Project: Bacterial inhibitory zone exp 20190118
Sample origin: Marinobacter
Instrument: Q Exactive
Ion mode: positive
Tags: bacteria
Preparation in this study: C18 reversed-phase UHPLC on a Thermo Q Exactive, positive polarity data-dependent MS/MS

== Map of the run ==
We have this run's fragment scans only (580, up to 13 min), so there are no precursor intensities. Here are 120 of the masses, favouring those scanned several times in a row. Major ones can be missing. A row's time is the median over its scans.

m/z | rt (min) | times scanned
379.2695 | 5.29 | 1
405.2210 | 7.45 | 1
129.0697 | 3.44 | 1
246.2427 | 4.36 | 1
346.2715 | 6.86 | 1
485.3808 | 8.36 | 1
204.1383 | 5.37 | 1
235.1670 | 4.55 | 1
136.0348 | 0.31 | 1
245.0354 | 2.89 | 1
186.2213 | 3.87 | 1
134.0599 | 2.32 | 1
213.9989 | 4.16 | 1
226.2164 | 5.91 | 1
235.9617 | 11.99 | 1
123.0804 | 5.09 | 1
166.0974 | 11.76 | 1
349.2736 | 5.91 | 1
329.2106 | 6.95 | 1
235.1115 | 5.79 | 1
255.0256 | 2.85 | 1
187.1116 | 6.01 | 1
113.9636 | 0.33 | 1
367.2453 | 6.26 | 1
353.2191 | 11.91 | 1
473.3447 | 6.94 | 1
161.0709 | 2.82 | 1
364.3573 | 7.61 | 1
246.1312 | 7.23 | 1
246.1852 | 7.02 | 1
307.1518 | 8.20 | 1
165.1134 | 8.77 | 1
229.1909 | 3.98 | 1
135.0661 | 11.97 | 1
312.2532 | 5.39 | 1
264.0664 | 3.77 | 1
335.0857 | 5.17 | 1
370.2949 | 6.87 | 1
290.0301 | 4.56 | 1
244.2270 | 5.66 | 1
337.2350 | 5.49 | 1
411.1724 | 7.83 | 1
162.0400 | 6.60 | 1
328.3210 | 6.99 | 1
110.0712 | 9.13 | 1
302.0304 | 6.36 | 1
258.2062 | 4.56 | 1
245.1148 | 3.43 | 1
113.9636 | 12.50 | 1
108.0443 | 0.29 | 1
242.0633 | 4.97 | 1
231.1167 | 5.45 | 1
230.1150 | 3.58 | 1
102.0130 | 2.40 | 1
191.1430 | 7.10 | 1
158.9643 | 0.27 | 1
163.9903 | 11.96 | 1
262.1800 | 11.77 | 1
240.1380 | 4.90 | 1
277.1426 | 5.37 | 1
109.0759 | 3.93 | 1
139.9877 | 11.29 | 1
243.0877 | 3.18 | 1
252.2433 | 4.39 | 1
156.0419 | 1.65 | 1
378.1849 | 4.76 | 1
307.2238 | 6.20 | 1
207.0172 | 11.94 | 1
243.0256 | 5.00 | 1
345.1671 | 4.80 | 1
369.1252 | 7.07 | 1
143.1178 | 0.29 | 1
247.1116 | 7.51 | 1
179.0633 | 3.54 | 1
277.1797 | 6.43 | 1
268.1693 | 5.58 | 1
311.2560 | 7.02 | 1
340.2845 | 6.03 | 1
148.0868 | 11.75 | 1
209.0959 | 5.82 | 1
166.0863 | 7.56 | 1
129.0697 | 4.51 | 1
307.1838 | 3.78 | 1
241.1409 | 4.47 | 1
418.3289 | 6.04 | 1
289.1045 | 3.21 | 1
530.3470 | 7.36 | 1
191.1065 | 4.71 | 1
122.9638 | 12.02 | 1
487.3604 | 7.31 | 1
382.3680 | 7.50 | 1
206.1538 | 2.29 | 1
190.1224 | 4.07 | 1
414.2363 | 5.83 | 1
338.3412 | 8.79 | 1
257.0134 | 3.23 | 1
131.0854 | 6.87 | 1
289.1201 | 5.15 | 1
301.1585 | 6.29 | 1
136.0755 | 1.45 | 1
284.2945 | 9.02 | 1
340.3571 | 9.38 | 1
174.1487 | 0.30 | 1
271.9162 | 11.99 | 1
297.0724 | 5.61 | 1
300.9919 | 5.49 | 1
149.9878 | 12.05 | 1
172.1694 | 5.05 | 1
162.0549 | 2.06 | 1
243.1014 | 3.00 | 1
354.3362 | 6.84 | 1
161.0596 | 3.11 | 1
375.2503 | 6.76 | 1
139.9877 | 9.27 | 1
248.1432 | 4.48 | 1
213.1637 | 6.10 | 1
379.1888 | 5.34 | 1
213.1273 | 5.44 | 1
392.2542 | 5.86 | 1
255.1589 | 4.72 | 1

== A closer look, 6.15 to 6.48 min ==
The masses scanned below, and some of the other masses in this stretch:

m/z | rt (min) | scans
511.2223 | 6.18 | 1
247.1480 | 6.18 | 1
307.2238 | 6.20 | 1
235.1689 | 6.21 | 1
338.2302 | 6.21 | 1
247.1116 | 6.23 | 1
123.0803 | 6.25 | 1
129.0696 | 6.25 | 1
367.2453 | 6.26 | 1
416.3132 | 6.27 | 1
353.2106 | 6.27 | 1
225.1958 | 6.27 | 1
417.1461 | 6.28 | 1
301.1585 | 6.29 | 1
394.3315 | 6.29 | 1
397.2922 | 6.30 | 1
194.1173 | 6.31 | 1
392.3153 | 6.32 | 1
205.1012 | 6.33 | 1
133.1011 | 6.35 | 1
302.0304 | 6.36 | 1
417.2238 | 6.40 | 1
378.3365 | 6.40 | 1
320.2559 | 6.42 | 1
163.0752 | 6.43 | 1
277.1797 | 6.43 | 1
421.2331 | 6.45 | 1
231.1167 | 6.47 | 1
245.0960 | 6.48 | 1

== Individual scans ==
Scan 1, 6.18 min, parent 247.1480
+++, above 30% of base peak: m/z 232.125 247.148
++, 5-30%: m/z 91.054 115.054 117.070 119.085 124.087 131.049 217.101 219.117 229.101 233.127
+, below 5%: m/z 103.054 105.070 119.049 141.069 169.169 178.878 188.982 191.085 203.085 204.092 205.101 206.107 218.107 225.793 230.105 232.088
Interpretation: Neutral losses: C2H4 to 219.117, C3H6 to 205.101. By mass alone: 117.070 C9H9+, 115.054 C9H7+, 103.054 C8H7+, 91.054 C7H7+.

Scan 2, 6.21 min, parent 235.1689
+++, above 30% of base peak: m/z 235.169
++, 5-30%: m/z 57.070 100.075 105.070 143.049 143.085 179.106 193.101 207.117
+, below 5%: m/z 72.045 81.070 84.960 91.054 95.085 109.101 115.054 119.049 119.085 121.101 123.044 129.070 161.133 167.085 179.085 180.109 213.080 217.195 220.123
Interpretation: Likely formula C15H22O2 ([M+H]+, ion C15H23O2+). Estimated probability 0.83.
Possible structures for C15H22O2 [M+H]+ (probability): Petasol, C=C(C)C1CC2(C)C(=CC1=O)CCC(O)C2C (0.22); none of these (0.78)
Fragment ions: 235.169 C15H23O2+ (precursor); 179.106 C11H15O2+ (C4H8 lost); 161.133 C12H17+ (C3H6O2 lost); 129.070 C10H9+; 123.044 C7H7O2+; 121.101 C9H13+; 119.085 C9H11+; 119.049 C8H7O+; 115.054 C9H7+; 109.101 C8H13+; 105.070 C8H9+; 95.085 C7H11+; 91.054 C7H7+; 81.070 C6H9+; 57.070 C4H9+

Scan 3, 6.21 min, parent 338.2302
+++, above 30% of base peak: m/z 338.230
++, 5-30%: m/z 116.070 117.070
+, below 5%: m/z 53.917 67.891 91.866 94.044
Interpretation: By mass alone: 117.070 C9H9+, 116.070 C5H10NO2+.

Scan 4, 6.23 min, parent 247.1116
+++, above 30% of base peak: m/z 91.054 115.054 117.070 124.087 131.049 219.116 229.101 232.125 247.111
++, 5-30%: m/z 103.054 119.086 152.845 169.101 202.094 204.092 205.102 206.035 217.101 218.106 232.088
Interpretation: Likely formula C18H14O ([M+H]+, ion C18H15O+). Estimated probability 0.83.
Fragment ions: 247.111 C18H15O+ (precursor); 232.088 C17H12O+•; 229.101 C18H13+ (H2O lost); 219.116 C17H15+ (CO lost); 217.101 C17H13+ (CH2O lost); 205.102 C16H13+ (C2H2O lost); 204.092 C16H12+•; 131.049 C9H7O+; 117.070 C9H9+; 115.054 C9H7+; 103.054 C8H7+; 91.054 C7H7+

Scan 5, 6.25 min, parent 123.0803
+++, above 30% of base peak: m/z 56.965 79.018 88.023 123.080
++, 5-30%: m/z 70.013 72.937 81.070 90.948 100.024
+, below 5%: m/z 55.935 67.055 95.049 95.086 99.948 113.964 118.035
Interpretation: Likely formula C8H10O ([M+H]+, ion C8H11O+). Much of the strong signal is not assigned to this ion.

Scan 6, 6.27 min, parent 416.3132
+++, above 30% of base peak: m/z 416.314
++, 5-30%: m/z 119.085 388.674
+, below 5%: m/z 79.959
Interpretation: Ion formula C24H43NNaO3+; adduct and structure open. This ion alone may not settle the call.

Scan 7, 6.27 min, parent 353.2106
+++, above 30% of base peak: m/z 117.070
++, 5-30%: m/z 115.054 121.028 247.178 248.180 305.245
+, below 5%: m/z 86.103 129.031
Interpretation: Tentative composition C23H29O3+. Estimated probability 0.68.
Fragment ions: 121.028 C7H5O2+; 117.070 C9H9+; 115.054 C9H7+

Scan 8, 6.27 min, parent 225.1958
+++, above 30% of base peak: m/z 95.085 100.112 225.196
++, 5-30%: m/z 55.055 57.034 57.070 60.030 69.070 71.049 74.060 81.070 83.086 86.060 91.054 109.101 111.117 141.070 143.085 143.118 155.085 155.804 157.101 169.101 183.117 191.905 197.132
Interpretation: Tentatively Dicyclohexylurea, O=C(NC1CCCCC1)NC1CCCCC1 (C13H24N2O, [M+H]+). Estimated probability 0.58.
Possible structures for C13H24N2O [M+H]+ (probability): Dicyclohexylurea, O=C(NC1CCCCC1)NC1CCCCC1 (0.58); none of these (0.42)
Fragment ions: 225.196 C13H25N2O+ (precursor); 143.118 C7H15N2O+ (C6H10 lost); 111.117 C8H15+; 109.101 C8H13+; 100.112 C6H14N+; 95.085 C7H11+; 91.054 C7H7+; 86.060 C4H8NO+; 83.086 C6H11+; 81.070 C6H9+; 74.060 C3H8NO+; 71.049 C4H7O+; 69.070 C5H9+; 57.070 C4H9+; 57.034 C3H5O+; 55.055 C4H7+

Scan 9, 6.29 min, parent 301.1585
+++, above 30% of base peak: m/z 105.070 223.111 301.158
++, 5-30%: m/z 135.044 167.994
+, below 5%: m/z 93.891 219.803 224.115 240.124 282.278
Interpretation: Neutral losses: C6H6 to 223.111. Formula candidates: C22H21O+ 0.73; C14H25N2O3S+ 0.09. If C22H21O+: assigned ions: 223.111 C16H15O+, 105.070 C8H9+.

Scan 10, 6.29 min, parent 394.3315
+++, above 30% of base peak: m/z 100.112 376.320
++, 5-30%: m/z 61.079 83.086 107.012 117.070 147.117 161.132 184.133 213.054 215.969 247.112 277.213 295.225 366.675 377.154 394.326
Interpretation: Ion formula C24H44NO3+; adduct and structure open. Estimated probability 0.96.
Fragment ions: 376.320 C24H42NO2+ (H2O lost); 184.133 C10H18NO2+; 161.132 C12H17+; 147.117 C11H15+; 117.070 C9H9+; 100.112 C6H14N+; 83.086 C6H11+

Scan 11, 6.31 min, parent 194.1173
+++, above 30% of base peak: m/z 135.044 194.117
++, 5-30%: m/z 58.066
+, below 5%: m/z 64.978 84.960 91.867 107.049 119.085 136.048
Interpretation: Tentatively (4-carboxyphenyl)methyl-trimethylazanium, C[N+](C)(C)Cc1ccc(C(=O)O)cc1 (C11H16NO2, [M]+). Estimated probability 0.58.
Possible structures for C11H16NO2 [M]+ (probability): (4-carboxyphenyl)methyl-trimethylazanium, C[N+](C)(C)Cc1ccc(C(=O)O)cc1 (0.58); (3-carboxyphenyl)methyl-trimethylazanium, C[N+](C)(C)Cc1cccc(C(=O)O)c1 (0.06); none of these (0.36)
Fragment ions: 194.117 C11H16NO2+ (precursor); 135.044 C8H7O2+ (C3H9N lost); 107.049 C7H7O+ (C4H9NO lost); 58.066 C3H8N+

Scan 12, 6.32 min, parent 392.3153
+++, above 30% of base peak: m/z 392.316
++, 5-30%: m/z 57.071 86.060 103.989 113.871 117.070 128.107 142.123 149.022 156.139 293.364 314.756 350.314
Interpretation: Tentative composition C24H42NO3+. Estimated probability 0.86.
Fragment ions: 392.316 C24H42NO3+ (precursor); 156.139 C9H18NO+; 149.022 C8H5O3+; 142.123 C8H16NO+; 128.107 C7H14NO+; 117.070 C9H9+; 86.060 C4H8NO+; 57.071 C4H9+

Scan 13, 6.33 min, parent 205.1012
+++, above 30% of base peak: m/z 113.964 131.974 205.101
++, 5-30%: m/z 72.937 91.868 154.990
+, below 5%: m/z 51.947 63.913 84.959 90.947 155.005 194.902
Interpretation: Likely inorganic or metal-containing ion. Estimated probability 0.80.

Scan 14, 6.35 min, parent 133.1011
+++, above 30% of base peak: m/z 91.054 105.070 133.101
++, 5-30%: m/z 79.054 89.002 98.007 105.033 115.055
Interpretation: Ion formula C10H13+; adduct and structure open. Estimated probability 1.00.
Fragment ions: 133.101 C10H13+ (precursor); 105.070 C8H9+ (C2H4 lost); 91.054 C7H7+ (C3H6 lost); 79.054 C6H7+ (C4H6 lost)

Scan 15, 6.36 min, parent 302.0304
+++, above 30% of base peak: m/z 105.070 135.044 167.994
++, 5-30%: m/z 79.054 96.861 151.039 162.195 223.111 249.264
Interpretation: Tentative composition C15H12NO2S2+. Estimated probability 0.57.
Possible structures for C15H11NO2S2 [M+H]+ (probability): 2-(1,3-benzothiazol-2-ylsulfanylmethyl)benzoic acid, O=C(O)c1ccccc1CSc1nc2ccccc2s1 (0.42); none of these (0.58)
Fragment ions: 167.994 C7H6NS2+; 135.044 C8H7O2+; 79.054 C6H7+

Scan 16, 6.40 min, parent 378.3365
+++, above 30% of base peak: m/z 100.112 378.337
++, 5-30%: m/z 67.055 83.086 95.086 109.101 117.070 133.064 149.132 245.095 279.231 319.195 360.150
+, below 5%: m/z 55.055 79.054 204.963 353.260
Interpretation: Ion formula C24H44NO2+; adduct and structure open. Estimated probability 0.96.
Possible structures for C24H43NO2 [M+H]+ (probability): N-(6-hydroxyhexyl)octadeca-6,9,12-trienamide, CCCCCC=CCC=CCC=CCCCCC(=O)NCCCCCCO (0.29); none of these (0.71)
Fragment ions: 378.337 C24H44NO2+ (precursor); 279.231 C18H31O2+ (C6H13N lost); 149.132 C11H17+; 133.064 C9H9O+; 117.070 C9H9+; 109.101 C8H13+; 100.112 C6H14N+; 95.086 C7H11+; 83.086 C6H11+; 67.055 C5H7+

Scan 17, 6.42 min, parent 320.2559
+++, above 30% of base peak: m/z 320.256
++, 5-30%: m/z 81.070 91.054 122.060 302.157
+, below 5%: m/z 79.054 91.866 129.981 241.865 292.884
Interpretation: By mass alone: 91.054 C7H7+, 81.070 C6H9+, 79.054 C6H7+.

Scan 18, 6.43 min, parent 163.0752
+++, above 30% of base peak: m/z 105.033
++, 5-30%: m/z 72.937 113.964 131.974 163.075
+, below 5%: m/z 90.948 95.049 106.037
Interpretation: Ion formula C10H11O2+; adduct and structure open. Estimated probability 0.92.
Fragment ions: 163.075 C10H11O2+ (precursor); 105.033 C7H5O+ (C3H6O lost)

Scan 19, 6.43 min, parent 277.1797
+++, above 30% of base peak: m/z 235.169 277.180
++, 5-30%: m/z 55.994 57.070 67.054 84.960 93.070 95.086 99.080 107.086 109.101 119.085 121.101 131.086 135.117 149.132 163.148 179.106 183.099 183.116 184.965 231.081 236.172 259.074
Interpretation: Ion formula C17H25O3+; adduct and structure open. Estimated probability 0.99.
Possible structures for C17H24O3 [M+H]+ (probability): (2,6-ditert-butyl-4-formylphenyl) acetate, CC(=O)Oc1c(C(C)(C)C)cc(C=O)cc1C(C)(C)C (0.37); (3,6-ditert-butyl-2-formylphenyl) acetate, CC(=O)Oc1c(C(C)(C)C)ccc(C(C)(C)C)c1C=O (0.05); (2,4-ditert-butyl-6-formylphenyl) acetate, CC(=O)Oc1c(C=O)cc(C(C)(C)C)cc1C(C)(C)C (0.04); none of these (0.54)
Fragment ions: 277.180 C17H25O3+ (precursor); 235.169 C15H23O2+ (C2H2O lost); 179.106 C11H15O2+ (C6H10O lost); 163.148 C12H19+; 149.132 C11H17+; 135.117 C10H15+; 131.086 C10H11+; 121.101 C9H13+; 119.085 C9H11+; 109.101 C8H13+; 107.086 C8H11+; 99.080 C6H11O+; 95.086 C7H11+; 93.070 C7H9+; 67.054 C5H7+; 57.070 C4H9+

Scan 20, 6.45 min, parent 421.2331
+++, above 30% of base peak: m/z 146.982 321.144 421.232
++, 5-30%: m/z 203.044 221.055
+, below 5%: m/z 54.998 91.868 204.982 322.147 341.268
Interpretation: Likely formula C18H39O7P ([M+Na]+, ion C18H39NaO7P+). Estimated probability 1.00.
Possible structures for C18H39O7P [M+Na]+ (probability): Tri(butoxyethyl)phosphate, CCCCOCCOP(=O)(OCCOCCCC)OCCOCCCC (0.17); none of these (0.83)
Fragment ions: 421.232 C18H39NaO7P+ (precursor); 321.144 C12H27NaO6P+; 221.055 C6H15NaO5P+; 203.044 C6H13NaO4P+; 146.982 C2H5NaO4P+

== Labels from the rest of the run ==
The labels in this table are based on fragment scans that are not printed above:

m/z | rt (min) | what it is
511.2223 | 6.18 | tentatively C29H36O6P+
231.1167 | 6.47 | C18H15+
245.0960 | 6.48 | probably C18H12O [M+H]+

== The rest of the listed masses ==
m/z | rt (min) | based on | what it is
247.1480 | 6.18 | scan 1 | unlabelled
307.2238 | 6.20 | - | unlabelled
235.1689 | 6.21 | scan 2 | probably C15H22O2 [M+H]+
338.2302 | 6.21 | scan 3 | unlabelled
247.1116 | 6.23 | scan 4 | probably C18H14O [M+H]+
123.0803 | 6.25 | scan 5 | probably C8H10O [M+H]+ (the spectrum may be mixed)
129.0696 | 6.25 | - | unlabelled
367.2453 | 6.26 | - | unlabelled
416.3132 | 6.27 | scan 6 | probably C24H43NNaO3+
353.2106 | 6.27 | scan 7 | tentatively C23H29O3+
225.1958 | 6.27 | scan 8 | tentatively Dicyclohexylurea, C13H24N2O [M+H]+, usually a lab contaminant
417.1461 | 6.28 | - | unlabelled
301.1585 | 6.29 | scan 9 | unlabelled
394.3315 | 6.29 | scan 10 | C24H44NO3+
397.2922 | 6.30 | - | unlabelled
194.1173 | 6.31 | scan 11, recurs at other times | tentatively (4-carboxyphenyl)methyl-trimethylazanium, C11H16NO2 [M]+, usually a lab contaminant (perhaps background, or a peak's tail)
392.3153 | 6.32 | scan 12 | tentatively C24H42NO3+
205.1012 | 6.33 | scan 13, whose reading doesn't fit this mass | unlabelled
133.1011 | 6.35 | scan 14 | C10H13+
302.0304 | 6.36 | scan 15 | tentatively C15H12NO2S2+
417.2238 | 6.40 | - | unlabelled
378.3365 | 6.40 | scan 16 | C24H44NO2+
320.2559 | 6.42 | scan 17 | unlabelled
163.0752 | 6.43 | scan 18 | C10H11O2+
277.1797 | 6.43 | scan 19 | C17H25O3+
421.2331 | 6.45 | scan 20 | probably C18H39O7P [M+Na]+